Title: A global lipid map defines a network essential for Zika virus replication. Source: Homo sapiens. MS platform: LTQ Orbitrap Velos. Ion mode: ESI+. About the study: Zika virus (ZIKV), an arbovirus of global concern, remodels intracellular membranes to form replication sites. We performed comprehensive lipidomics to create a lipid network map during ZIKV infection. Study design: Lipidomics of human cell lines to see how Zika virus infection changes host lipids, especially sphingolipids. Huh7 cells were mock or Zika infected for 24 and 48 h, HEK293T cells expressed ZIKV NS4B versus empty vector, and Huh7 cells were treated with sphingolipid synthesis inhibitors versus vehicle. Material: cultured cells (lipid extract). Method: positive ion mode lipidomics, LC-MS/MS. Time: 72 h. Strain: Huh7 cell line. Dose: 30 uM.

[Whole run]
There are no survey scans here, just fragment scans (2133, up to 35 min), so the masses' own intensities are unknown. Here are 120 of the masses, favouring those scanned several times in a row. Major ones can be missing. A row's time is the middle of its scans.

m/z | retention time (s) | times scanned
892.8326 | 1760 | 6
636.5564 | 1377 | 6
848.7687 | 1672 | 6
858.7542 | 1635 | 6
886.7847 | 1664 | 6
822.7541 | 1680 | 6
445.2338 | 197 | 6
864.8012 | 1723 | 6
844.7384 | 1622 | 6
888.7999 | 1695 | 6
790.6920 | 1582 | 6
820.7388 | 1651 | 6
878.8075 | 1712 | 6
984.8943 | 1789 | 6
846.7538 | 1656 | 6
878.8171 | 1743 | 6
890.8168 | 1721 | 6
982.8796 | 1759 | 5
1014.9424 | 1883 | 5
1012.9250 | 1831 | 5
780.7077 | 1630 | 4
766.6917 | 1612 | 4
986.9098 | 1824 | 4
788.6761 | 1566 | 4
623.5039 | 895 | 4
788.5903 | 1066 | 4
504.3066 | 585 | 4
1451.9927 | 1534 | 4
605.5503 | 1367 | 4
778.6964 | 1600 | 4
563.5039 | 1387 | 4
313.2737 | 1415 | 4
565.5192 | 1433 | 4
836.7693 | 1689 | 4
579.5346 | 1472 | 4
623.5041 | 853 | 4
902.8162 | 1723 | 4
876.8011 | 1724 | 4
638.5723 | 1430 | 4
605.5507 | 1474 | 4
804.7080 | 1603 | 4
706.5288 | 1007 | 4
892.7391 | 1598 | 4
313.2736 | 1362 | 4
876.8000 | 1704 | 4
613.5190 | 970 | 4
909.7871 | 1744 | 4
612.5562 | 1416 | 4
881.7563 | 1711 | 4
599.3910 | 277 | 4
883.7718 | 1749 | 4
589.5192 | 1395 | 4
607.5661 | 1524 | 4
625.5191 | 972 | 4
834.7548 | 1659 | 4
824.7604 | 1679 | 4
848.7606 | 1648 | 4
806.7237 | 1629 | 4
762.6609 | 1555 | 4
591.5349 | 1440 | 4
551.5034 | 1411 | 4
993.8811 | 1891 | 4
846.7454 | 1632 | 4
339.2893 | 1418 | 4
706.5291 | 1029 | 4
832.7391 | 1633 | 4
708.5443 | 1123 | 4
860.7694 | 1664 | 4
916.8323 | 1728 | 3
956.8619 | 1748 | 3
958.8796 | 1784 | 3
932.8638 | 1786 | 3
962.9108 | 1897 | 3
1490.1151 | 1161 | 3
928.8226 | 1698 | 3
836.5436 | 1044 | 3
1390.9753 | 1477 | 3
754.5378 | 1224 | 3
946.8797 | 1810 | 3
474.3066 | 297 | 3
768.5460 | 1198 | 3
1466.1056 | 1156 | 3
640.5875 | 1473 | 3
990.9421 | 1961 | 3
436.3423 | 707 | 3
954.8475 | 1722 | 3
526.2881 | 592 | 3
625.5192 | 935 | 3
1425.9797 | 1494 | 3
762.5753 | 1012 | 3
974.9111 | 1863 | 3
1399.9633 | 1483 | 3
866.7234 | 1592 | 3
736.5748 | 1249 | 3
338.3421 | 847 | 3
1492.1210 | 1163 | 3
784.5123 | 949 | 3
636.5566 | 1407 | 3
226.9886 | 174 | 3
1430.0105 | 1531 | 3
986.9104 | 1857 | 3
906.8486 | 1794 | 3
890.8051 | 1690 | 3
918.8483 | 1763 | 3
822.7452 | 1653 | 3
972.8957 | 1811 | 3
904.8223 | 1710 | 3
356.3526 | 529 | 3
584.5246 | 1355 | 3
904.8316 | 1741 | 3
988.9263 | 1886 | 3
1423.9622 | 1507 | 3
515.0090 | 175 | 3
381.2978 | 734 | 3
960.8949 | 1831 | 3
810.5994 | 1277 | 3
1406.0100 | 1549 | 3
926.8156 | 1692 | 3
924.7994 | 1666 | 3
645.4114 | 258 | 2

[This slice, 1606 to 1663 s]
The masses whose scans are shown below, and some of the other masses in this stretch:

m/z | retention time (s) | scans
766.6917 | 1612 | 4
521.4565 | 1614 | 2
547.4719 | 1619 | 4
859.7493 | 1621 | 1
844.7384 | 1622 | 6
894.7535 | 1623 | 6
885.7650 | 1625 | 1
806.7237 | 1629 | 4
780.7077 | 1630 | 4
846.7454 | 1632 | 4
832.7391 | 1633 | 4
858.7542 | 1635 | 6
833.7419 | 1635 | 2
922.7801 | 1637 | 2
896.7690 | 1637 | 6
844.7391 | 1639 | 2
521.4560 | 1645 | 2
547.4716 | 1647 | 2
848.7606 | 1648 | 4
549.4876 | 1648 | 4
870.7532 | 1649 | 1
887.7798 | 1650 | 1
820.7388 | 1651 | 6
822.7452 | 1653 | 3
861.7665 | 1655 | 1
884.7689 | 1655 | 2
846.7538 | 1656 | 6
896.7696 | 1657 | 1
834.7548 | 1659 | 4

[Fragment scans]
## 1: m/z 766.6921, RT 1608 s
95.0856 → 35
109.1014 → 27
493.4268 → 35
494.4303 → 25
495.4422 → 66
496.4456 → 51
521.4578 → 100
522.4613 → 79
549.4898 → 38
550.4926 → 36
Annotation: Level 3: TG 44:1 | C47H88O6 | [M+NH4]+. Only the total of carbons and double bonds is known.
Assigned peaks:
- 95.0856 C7H11+
- 109.1014 C8H13+
- 493.4268 C31H57O4+
- 495.4422 C31H59O4+
- 521.4578 C33H61O4+
- 549.4898 C35H65O4+

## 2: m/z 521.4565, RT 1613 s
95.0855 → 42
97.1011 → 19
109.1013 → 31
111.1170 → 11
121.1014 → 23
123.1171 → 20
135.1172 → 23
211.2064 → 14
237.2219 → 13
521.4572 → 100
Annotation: Ion formula C33H61O4+; adduct and structure open. Class: Glycerolipids.
Assigned peaks:
- 95.0855 C7H11+
- 97.1011 C7H13+
- 109.1013 C8H13+
- 111.1170 C8H15+
- 121.1014 C9H13+
- 123.1171 C9H15+
- 135.1172 C10H15+
- 211.2064 C14H27O+
- 237.2219 C16H29O+
- 521.4572 C33H61O4+ precursor

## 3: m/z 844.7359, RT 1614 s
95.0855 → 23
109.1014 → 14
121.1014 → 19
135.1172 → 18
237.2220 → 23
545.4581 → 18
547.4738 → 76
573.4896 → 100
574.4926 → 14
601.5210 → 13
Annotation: triacylglycerol; TG 50:4; C53H94O6; [M+NH4]+.
Assigned peaks:
- 95.0855 C7H11+
- 109.1014 C8H13+
- 121.1014 C9H13+
- 135.1172 C10H15+
- 237.2220 C16H29O+
- 545.4581 C35H61O4+
- 547.4738 C35H63O4+
- 573.4896 C37H65O4+
- 601.5210 C39H69O4+

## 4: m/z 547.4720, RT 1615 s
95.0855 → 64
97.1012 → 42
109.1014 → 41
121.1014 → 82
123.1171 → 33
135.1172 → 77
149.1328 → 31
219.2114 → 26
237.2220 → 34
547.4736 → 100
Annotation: Ion formula C35H63O4+; adduct and structure open.
Assigned peaks:
- 95.0855 C7H11+
- 97.1012 C7H13+
- 109.1014 C8H13+
- 121.1014 C9H13+
- 123.1171 C9H15+
- 135.1172 C10H15+
- 149.1328 C11H17+
- 219.2114 C16H27+
- 237.2220 C16H29O+
- 547.4736 C35H63O4+ precursor

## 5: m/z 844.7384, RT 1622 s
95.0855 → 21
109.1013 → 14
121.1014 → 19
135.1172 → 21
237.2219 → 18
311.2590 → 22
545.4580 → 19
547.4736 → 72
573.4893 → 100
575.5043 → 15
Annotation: triacylglycerol; TG 50:4; C53H94O6; [M+NH4]+.
Assigned peaks:
- 95.0855 C7H11+
- 109.1013 C8H13+
- 121.1014 C9H13+
- 135.1172 C10H15+
- 237.2219 C16H29O+
- 311.2590 C19H35O3+
- 545.4580 C35H61O4+
- 547.4736 C35H63O4+
- 573.4893 C37H65O4+
- 575.5043 C37H67O4+

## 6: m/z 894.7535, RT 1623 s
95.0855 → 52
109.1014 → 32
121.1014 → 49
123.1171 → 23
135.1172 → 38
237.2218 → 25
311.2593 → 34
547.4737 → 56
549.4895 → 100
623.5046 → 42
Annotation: triacylglycerol; TG 54:7; C57H96O6; [M+NH4]+. Sum composition; the individual chains are not resolved.
Assigned peaks:
- 95.0855 C7H11+
- 109.1014 C8H13+
- 121.1014 C9H13+
- 123.1171 C9H15+
- 135.1172 C10H15+
- 237.2218 C16H29O+
- 311.2593 C19H35O3+
- 547.4737 C35H63O4+
- 549.4895 C35H65O4+
- 623.5046 C41H67O4+

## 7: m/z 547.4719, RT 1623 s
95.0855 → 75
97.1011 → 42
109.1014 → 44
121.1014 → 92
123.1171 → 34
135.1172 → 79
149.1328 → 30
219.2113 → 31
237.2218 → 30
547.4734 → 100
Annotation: Ion formula C35H63O4+; adduct and structure open.
Assigned peaks:
- 95.0855 C7H11+
- 97.1011 C7H13+
- 109.1014 C8H13+
- 121.1014 C9H13+
- 123.1171 C9H15+
- 135.1172 C10H15+
- 149.1328 C11H17+
- 219.2113 C16H27+
- 237.2218 C16H29O+
- 547.4734 C35H63O4+ precursor

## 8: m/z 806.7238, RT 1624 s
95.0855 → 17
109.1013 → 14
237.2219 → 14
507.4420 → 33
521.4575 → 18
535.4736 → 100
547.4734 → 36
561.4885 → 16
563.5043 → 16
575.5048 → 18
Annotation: triacylglycerol; TG 47:2; C50H92O6; [M+NH4]+.
Assigned peaks:
- 95.0855 C7H11+
- 109.1013 C8H13+
- 237.2219 C16H29O+
- 507.4420 C32H59O4+
- 521.4575 C33H61O4+
- 535.4736 C34H63O4+
- 547.4734 C35H63O4+
- 561.4885 C36H65O4+
- 563.5043 C36H67O4+
- 575.5048 C37H67O4+

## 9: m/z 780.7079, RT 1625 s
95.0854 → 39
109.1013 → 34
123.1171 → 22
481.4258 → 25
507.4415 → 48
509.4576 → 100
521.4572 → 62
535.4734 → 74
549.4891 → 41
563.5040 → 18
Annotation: Level 3: TG 45:1 | C48H90O6 | [M+NH4]+.
Assigned peaks:
- 95.0854 C7H11+
- 109.1013 C8H13+
- 123.1171 C9H15+
- 481.4258 C30H57O4+
- 507.4415 C32H59O4+
- 509.4576 C32H61O4+
- 521.4572 C33H61O4+
- 535.4734 C34H63O4+
- 549.4891 C35H65O4+
- 563.5040 C36H67O4+

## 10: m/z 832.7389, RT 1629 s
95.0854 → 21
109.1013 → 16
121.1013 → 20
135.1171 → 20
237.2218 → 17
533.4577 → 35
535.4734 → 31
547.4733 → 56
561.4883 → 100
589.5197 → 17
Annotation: Lipid: TG 49:3 (C52H94O6, [M+NH4]+).
Assigned peaks:
- 95.0854 C7H11+
- 109.1013 C8H13+
- 121.1013 C9H13+
- 135.1171 C10H15+
- 237.2218 C16H29O+
- 533.4577 C34H61O4+
- 535.4734 C34H63O4+
- 547.4733 C35H63O4+
- 561.4883 C36H65O4+
- 589.5197 C38H69O4+

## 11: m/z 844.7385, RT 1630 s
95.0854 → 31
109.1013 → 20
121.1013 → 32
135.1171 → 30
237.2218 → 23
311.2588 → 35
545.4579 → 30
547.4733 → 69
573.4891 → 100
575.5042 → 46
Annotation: [M+NH4]+ of TG 50:4, C53H94O6 (rule-based lipid annotation).
Assigned peaks:
- 95.0854 C7H11+
- 109.1013 C8H13+
- 121.1013 C9H13+
- 135.1171 C10H15+
- 237.2218 C16H29O+
- 311.2588 C19H35O3+
- 545.4579 C35H61O4+
- 547.4733 C35H63O4+
- 573.4891 C37H65O4+
- 575.5042 C37H67O4+

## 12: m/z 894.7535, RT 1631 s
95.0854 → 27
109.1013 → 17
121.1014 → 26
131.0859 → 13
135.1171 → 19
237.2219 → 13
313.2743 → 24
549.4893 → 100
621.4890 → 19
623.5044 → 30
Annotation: triacylglycerol; TG 54:7; C57H96O6; [M+NH4]+. Sum composition; the individual chains are not resolved.
Assigned peaks:
- 95.0854 C7H11+
- 109.1013 C8H13+
- 121.1014 C9H13+
- 131.0859 C10H11+
- 135.1171 C10H15+
- 237.2219 C16H29O+
- 313.2743 C19H37O3+
- 549.4893 C35H65O4+
- 621.4890 C41H65O4+
- 623.5044 C41H67O4+

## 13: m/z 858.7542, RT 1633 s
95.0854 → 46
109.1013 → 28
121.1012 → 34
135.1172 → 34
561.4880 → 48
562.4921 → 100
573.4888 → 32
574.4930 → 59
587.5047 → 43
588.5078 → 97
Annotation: [M+NH4]+ of TG 51:4, C54H96O6 (rule-based lipid annotation). Only the total of carbons and double bonds is known.
Assigned peaks:
- 95.0854 C7H11+
- 109.1013 C8H13+
- 121.1012 C9H13+
- 135.1172 C10H15+
- 561.4880 C36H65O4+
- 573.4888 C37H65O4+
- 587.5047 C38H67O4+

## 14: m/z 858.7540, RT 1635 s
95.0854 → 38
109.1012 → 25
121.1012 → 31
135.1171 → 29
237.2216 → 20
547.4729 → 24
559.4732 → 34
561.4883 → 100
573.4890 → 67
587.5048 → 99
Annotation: [M+NH4]+ of TG 51:4, C54H96O6 (rule-based lipid annotation). Sum composition; the individual chains are not resolved.
Assigned peaks:
- 95.0854 C7H11+
- 109.1012 C8H13+
- 121.1012 C9H13+
- 135.1171 C10H15+
- 237.2216 C16H29O+
- 547.4729 C35H63O4+
- 559.4732 C36H63O4+
- 561.4883 C36H65O4+
- 573.4890 C37H65O4+
- 587.5048 C38H67O4+

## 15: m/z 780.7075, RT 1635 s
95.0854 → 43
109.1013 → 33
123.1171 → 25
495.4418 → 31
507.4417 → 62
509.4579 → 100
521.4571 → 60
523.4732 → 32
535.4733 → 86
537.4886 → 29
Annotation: [M+NH4]+ of TG 45:1, C48H90O6 (rule-based lipid annotation). Sum composition; the individual chains are not resolved.
Assigned peaks:
- 95.0854 C7H11+
- 109.1013 C8H13+
- 123.1171 C9H15+
- 495.4418 C31H59O4+
- 507.4417 C32H59O4+
- 509.4579 C32H61O4+
- 521.4571 C33H61O4+
- 523.4732 C33H63O4+
- 535.4733 C34H63O4+
- 537.4886 C34H65O4+

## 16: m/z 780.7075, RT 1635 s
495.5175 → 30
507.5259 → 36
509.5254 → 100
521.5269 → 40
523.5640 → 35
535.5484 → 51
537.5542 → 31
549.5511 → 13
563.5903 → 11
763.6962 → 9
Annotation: Ion formula C48H94NO6+; adduct and structure open. A better scan would help confirm this.

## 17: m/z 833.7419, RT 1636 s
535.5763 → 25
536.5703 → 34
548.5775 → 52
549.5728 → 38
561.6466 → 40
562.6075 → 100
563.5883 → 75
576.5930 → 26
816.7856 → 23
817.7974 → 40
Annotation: Tentative composition C52H98NO6+. The selected precursor is its M+1 isotope peak.

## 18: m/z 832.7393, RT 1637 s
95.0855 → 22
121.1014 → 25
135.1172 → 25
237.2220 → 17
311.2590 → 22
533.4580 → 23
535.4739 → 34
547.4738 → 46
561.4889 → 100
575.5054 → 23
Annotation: [M+NH4]+ of TG 49:3, C52H94O6 (rule-based lipid annotation). Sum composition; the individual chains are not resolved.
Assigned peaks:
- 95.0855 C7H11+
- 121.1014 C9H13+
- 135.1172 C10H15+
- 237.2220 C16H29O+
- 311.2590 C19H35O3+
- 533.4580 C34H61O4+
- 535.4739 C34H63O4+
- 547.4738 C35H63O4+
- 561.4889 C36H65O4+
- 575.5054 C37H67O4+

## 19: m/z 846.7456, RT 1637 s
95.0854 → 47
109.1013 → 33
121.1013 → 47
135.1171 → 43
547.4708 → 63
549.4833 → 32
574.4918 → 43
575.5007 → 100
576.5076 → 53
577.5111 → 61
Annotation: Tentative composition C53H98NO6+. The selected precursor is its M+2 isotope peak.

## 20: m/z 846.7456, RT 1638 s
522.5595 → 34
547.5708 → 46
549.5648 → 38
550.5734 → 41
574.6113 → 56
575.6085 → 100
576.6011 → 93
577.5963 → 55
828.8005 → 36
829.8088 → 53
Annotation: Tentative composition C53H98NO6+. The selected precursor is its M+2 isotope peak.

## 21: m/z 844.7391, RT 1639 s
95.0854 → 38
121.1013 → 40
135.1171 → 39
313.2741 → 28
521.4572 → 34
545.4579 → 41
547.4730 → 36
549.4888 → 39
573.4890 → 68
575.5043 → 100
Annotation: Level 3: TG 50:4 | C53H94O6 | [M+NH4]+.
Assigned peaks:
- 95.0854 C7H11+
- 121.1013 C9H13+
- 135.1171 C10H15+
- 313.2741 C19H37O3+
- 521.4572 C33H61O4+
- 545.4579 C35H61O4+
- 547.4730 C35H63O4+
- 549.4888 C35H65O4+
- 573.4890 C37H65O4+
- 575.5043 C37H67O4+

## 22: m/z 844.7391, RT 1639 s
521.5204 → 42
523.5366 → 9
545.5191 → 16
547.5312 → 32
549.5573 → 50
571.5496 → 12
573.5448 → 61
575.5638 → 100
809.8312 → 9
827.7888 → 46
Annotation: Tentative composition C53H98NO6+.
Assigned peaks:
- 545.5191 C36H67NO2+•
- 573.5448 C35H73O5+

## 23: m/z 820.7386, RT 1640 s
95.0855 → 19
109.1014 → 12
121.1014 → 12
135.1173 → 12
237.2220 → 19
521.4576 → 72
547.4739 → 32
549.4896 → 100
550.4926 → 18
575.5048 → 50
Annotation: triacylglycerol; TG 48:2; C51H94O6; [M+NH4]+. Only the total of carbons and double bonds is known.
Assigned peaks:
- 95.0855 C7H11+
- 109.1014 C8H13+
- 121.1014 C9H13+
- 135.1173 C10H15+
- 237.2220 C16H29O+
- 521.4576 C33H61O4+
- 547.4739 C35H63O4+
- 549.4896 C35H65O4+
- 575.5048 C37H67O4+

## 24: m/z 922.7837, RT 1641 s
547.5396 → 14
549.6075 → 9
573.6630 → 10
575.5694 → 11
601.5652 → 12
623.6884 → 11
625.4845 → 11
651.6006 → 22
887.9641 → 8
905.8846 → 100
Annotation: Tentative composition C59H104NO6+. Some main peaks are unassigned, so the spectrum may be mixed.

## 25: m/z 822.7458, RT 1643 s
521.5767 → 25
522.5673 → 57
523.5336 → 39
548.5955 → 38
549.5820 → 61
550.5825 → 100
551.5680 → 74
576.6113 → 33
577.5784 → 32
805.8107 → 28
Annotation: Ion formula C51H98NO6+; adduct and structure open. The selected precursor is its M+2 isotope peak.

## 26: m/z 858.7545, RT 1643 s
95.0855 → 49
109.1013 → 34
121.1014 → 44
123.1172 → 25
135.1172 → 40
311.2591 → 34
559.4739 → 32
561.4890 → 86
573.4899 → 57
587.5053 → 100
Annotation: triacylglycerol; TG 51:4; C54H96O6; [M+NH4]+. Sum composition; the individual chains are not resolved.
Assigned peaks:
- 95.0855 C7H11+
- 109.1013 C8H13+
- 121.1014 C9H13+
- 123.1172 C9H15+
- 135.1172 C10H15+
- 311.2591 C19H35O3+
- 559.4739 C36H63O4+
- 561.4890 C36H65O4+
- 573.4899 C37H65O4+
- 587.5053 C38H67O4+

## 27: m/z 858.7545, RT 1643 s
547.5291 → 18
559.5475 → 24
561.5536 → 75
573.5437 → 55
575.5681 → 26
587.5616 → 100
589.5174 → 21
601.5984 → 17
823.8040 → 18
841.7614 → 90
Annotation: Tentative composition C54H100NO6+.

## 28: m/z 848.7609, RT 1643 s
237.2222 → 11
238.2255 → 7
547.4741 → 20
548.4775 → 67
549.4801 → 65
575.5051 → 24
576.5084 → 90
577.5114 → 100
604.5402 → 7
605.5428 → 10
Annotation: Ion formula C53H100NO6+; adduct and structure open. The selected precursor is its M+2 isotope peak.

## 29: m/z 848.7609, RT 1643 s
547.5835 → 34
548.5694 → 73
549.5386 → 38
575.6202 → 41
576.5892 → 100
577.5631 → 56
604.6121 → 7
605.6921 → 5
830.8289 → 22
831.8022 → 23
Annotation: Tentative composition C53H100NO6+. The selected precursor is its M+2 isotope peak.

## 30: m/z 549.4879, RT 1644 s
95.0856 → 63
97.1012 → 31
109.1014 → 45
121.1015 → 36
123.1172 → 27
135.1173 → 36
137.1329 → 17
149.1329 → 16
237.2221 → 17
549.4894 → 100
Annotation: Ion formula C35H65O4+; adduct and structure open.
Assigned peaks:
- 95.0856 C7H11+
- 97.1012 C7H13+
- 109.1014 C8H13+
- 121.1015 C9H13+
- 123.1172 C9H15+
- 135.1173 C10H15+
- 137.1329 C10H17+
- 149.1329 C11H17+
- 237.2221 C16H29O+
- 549.4894 C35H65O4+ precursor

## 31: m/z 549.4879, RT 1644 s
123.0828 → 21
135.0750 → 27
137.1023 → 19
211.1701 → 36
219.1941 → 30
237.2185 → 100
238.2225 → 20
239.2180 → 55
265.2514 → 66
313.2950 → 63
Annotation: Tentative composition C35H65O4+. Some main peaks are unassigned, so the spectrum may be mixed.

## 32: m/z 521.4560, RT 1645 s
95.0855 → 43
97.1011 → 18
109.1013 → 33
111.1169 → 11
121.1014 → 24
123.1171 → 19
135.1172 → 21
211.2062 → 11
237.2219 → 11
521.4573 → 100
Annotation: Ion formula C33H61O4+; adduct and structure open.
Assigned peaks:
- 95.0855 C7H11+
- 97.1011 C7H13+
- 109.1013 C8H13+
- 111.1169 C8H15+
- 121.1014 C9H13+
- 123.1171 C9H15+
- 135.1172 C10H15+
- 211.2062 C14H27O+
- 237.2219 C16H29O+
- 521.4573 C33H61O4+ precursor

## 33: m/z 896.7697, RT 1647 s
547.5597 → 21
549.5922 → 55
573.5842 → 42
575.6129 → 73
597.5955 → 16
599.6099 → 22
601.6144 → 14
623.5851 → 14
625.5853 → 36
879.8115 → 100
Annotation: Tentative composition C57H102NO6+.

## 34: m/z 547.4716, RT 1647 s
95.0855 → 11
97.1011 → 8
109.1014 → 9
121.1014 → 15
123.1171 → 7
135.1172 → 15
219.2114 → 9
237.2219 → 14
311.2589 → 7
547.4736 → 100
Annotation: Ion formula C35H63O4+; adduct and structure open.
Assigned peaks:
- 95.0855 C7H11+
- 97.1011 C7H13+
- 109.1014 C8H13+
- 121.1014 C9H13+
- 123.1171 C9H15+
- 135.1172 C10H15+
- 219.2114 C16H27+
- 237.2219 C16H29O+
- 311.2589 C19H35O3+
- 547.4736 C35H63O4+ precursor

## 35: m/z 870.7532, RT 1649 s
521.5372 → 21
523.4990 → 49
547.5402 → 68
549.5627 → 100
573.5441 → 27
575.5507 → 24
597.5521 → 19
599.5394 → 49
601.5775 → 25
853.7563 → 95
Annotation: Ion formula C55H100NO6+; adduct and structure open.
Assigned peaks:
- 549.5627 C37H73O2+
- 573.5441 C35H73O5+
- 599.5394 C40H71O3+
- 601.5775 C37H77O5+
- 853.7563 C55H99NO5+•

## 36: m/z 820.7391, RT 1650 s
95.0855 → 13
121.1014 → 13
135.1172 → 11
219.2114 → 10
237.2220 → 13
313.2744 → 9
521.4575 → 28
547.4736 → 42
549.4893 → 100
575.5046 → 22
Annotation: Level 3: TG 48:2 | C51H94O6 | [M+NH4]+.
Assigned peaks:
- 95.0855 C7H11+
- 121.1014 C9H13+
- 135.1172 C10H15+
- 219.2114 C16H27+
- 237.2220 C16H29O+
- 313.2744 C19H37O3+
- 521.4575 C33H61O4+
- 547.4736 C35H63O4+
- 549.4893 C35H65O4+
- 575.5046 C37H67O4+

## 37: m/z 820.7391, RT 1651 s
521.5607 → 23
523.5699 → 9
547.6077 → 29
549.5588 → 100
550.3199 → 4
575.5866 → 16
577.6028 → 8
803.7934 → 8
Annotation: Ion formula C51H98NO6+; adduct and structure open. A better scan would help confirm this.
Assigned peaks:
- 549.5588 C37H73O2+

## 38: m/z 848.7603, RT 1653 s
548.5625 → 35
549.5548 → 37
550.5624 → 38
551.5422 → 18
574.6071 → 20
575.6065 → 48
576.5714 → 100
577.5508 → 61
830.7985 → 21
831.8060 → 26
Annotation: Ion formula C53H100NO6+; adduct and structure open. The selected precursor is its M+2 isotope peak.

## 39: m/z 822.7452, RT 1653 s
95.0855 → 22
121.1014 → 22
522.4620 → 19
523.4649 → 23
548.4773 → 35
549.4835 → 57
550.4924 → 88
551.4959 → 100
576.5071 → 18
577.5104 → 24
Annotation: Tentative composition C51H98NO6+. The selected precursor is its M+2 isotope peak.

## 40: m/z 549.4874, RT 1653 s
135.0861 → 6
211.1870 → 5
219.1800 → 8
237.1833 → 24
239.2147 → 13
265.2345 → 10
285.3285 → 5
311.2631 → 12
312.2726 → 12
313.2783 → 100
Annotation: Ion formula C35H65O4+; adduct and structure open. A better scan would help confirm this. Some main peaks are unassigned, so the spectrum may be mixed.

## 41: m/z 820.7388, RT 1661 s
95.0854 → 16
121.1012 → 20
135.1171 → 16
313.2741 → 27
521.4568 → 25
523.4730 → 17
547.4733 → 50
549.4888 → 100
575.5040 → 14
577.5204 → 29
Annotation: Lipid: TG 48:2 (C51H94O6, [M+NH4]+). Sum composition; the individual chains are not resolved.
Assigned peaks:
- 95.0854 C7H11+
- 121.1012 C9H13+
- 135.1171 C10H15+
- 313.2741 C19H37O3+
- 521.4568 C33H61O4+
- 523.4730 C33H63O4+
- 547.4733 C35H63O4+
- 549.4888 C35H65O4+
- 575.5040 C37H67O4+
- 577.5204 C37H69O4+

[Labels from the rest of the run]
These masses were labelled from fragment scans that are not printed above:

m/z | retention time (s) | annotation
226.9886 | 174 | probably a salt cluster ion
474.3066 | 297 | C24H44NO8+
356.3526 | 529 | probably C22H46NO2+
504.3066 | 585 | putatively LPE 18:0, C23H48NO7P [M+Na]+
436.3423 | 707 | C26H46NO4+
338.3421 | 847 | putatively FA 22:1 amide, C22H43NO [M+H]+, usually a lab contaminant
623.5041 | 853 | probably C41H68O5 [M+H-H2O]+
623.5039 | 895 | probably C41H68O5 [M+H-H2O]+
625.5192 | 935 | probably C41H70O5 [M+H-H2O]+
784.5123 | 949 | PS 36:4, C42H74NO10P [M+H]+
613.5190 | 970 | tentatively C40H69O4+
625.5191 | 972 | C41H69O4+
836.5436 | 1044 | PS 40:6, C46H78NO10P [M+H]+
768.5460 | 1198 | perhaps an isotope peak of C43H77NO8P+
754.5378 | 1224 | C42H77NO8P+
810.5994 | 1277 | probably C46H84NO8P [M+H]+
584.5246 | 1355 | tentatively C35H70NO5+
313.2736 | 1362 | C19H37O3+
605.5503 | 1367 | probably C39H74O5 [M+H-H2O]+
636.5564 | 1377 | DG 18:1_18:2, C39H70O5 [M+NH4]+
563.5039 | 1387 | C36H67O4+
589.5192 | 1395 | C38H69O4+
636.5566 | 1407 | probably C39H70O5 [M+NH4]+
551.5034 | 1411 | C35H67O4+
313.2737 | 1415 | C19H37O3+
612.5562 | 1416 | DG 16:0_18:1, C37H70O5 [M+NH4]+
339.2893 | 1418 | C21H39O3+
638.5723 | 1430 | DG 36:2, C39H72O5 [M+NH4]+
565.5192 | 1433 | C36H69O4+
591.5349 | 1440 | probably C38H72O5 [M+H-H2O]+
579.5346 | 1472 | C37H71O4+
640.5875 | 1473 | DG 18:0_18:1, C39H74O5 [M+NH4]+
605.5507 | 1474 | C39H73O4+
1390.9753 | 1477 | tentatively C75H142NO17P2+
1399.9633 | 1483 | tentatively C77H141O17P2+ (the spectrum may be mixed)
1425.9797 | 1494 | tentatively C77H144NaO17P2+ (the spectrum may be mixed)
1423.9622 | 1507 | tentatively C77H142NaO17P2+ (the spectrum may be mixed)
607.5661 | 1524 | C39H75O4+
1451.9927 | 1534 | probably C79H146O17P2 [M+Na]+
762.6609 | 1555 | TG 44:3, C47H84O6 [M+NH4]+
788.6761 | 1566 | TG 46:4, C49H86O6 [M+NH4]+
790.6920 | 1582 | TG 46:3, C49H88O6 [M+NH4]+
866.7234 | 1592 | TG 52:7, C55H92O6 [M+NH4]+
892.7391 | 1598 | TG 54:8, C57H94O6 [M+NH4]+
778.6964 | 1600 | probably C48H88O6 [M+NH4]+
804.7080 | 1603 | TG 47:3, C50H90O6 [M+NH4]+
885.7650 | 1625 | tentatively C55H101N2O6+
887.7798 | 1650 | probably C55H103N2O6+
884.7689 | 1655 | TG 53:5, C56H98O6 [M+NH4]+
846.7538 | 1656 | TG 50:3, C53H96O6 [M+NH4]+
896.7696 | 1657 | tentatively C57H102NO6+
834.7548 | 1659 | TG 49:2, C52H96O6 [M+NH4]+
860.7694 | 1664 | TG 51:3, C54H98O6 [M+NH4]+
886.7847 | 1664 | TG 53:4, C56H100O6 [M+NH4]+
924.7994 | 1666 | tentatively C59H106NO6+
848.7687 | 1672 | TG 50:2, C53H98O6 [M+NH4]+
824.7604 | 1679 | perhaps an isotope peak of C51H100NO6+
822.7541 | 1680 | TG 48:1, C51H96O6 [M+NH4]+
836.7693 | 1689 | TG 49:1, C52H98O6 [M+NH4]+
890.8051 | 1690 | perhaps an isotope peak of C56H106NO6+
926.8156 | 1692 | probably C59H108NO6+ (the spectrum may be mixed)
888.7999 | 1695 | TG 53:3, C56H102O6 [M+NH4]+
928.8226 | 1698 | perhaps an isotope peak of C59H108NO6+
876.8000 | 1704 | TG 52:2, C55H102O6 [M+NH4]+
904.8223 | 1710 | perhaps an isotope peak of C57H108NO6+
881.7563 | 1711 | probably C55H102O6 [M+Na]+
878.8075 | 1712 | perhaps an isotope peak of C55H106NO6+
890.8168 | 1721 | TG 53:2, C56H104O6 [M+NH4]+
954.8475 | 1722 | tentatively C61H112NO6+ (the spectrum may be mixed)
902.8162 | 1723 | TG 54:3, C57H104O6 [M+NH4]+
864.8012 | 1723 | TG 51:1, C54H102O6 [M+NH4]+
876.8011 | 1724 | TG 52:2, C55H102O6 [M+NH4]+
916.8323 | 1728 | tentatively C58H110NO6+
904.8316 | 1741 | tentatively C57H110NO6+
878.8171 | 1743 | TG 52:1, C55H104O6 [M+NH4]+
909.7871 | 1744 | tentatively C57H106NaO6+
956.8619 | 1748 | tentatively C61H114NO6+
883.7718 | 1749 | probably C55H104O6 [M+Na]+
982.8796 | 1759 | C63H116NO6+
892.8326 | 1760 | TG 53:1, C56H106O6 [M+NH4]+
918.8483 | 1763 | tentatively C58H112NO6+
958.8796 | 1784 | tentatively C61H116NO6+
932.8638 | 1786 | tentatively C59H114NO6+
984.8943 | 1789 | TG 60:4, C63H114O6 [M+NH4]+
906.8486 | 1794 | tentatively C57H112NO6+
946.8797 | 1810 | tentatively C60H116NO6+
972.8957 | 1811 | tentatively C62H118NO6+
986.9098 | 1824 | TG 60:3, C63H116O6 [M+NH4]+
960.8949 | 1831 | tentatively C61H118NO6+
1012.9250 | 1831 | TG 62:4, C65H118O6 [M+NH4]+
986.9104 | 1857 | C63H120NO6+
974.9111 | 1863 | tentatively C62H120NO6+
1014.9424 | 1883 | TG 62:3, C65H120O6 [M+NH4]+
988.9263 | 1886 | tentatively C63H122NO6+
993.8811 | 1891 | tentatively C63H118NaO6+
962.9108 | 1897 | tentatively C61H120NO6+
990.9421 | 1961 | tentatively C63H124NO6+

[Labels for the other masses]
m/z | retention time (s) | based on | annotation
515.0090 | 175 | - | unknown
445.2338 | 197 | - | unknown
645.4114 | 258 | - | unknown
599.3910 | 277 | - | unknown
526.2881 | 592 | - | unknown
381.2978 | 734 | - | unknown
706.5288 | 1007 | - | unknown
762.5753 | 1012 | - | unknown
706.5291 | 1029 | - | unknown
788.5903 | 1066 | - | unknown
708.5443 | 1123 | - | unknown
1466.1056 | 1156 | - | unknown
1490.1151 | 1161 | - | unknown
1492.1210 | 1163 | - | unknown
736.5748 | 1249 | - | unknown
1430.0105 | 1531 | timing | probably [M+H]+ of the molecule that gives 1451.9927 (C79H146O17P2)
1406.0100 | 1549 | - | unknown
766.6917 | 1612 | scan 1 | TG 44:1, C47H88O6 [M+NH4]+
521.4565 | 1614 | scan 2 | C33H61O4+
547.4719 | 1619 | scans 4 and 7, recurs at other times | C35H63O4+ (perhaps background, or a peak's tail)
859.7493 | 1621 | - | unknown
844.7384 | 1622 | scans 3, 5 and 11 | TG 50:4, C53H94O6 [M+NH4]+
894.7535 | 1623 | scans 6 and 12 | TG 54:7, C57H96O6 [M+NH4]+
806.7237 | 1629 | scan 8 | TG 47:2, C50H92O6 [M+NH4]+
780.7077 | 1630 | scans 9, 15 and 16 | TG 45:1, C48H90O6 [M+NH4]+
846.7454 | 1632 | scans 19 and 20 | perhaps an isotope peak of C53H98NO6+
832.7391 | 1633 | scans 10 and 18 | TG 49:3, C52H94O6 [M+NH4]+
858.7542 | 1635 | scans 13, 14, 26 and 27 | TG 51:4, C54H96O6 [M+NH4]+
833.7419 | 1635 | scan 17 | perhaps an isotope peak of C52H98NO6+
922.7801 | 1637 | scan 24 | tentatively C59H104NO6+ (the spectrum may be mixed)
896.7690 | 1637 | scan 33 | tentatively C57H102NO6+
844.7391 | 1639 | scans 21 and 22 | TG 50:4, C53H94O6 [M+NH4]+
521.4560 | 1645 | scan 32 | C33H61O4+
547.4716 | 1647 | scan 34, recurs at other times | C35H63O4+ (perhaps background, or a peak's tail)
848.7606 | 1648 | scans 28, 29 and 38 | perhaps an isotope peak of C53H100NO6+
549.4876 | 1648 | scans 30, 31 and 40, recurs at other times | C35H65O4+ (perhaps background, or a peak's tail)
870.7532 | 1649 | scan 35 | C55H100NO6+
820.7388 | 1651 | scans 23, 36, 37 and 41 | TG 48:2, C51H94O6 [M+NH4]+
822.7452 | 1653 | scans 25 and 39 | perhaps an isotope peak of C51H98NO6+
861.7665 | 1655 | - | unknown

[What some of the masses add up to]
- At 1534 s, 2 masses probably come from one molecule, C79H146O17P2: 1451.9927 [M+Na]+ and 1430.0105 [M+H]+.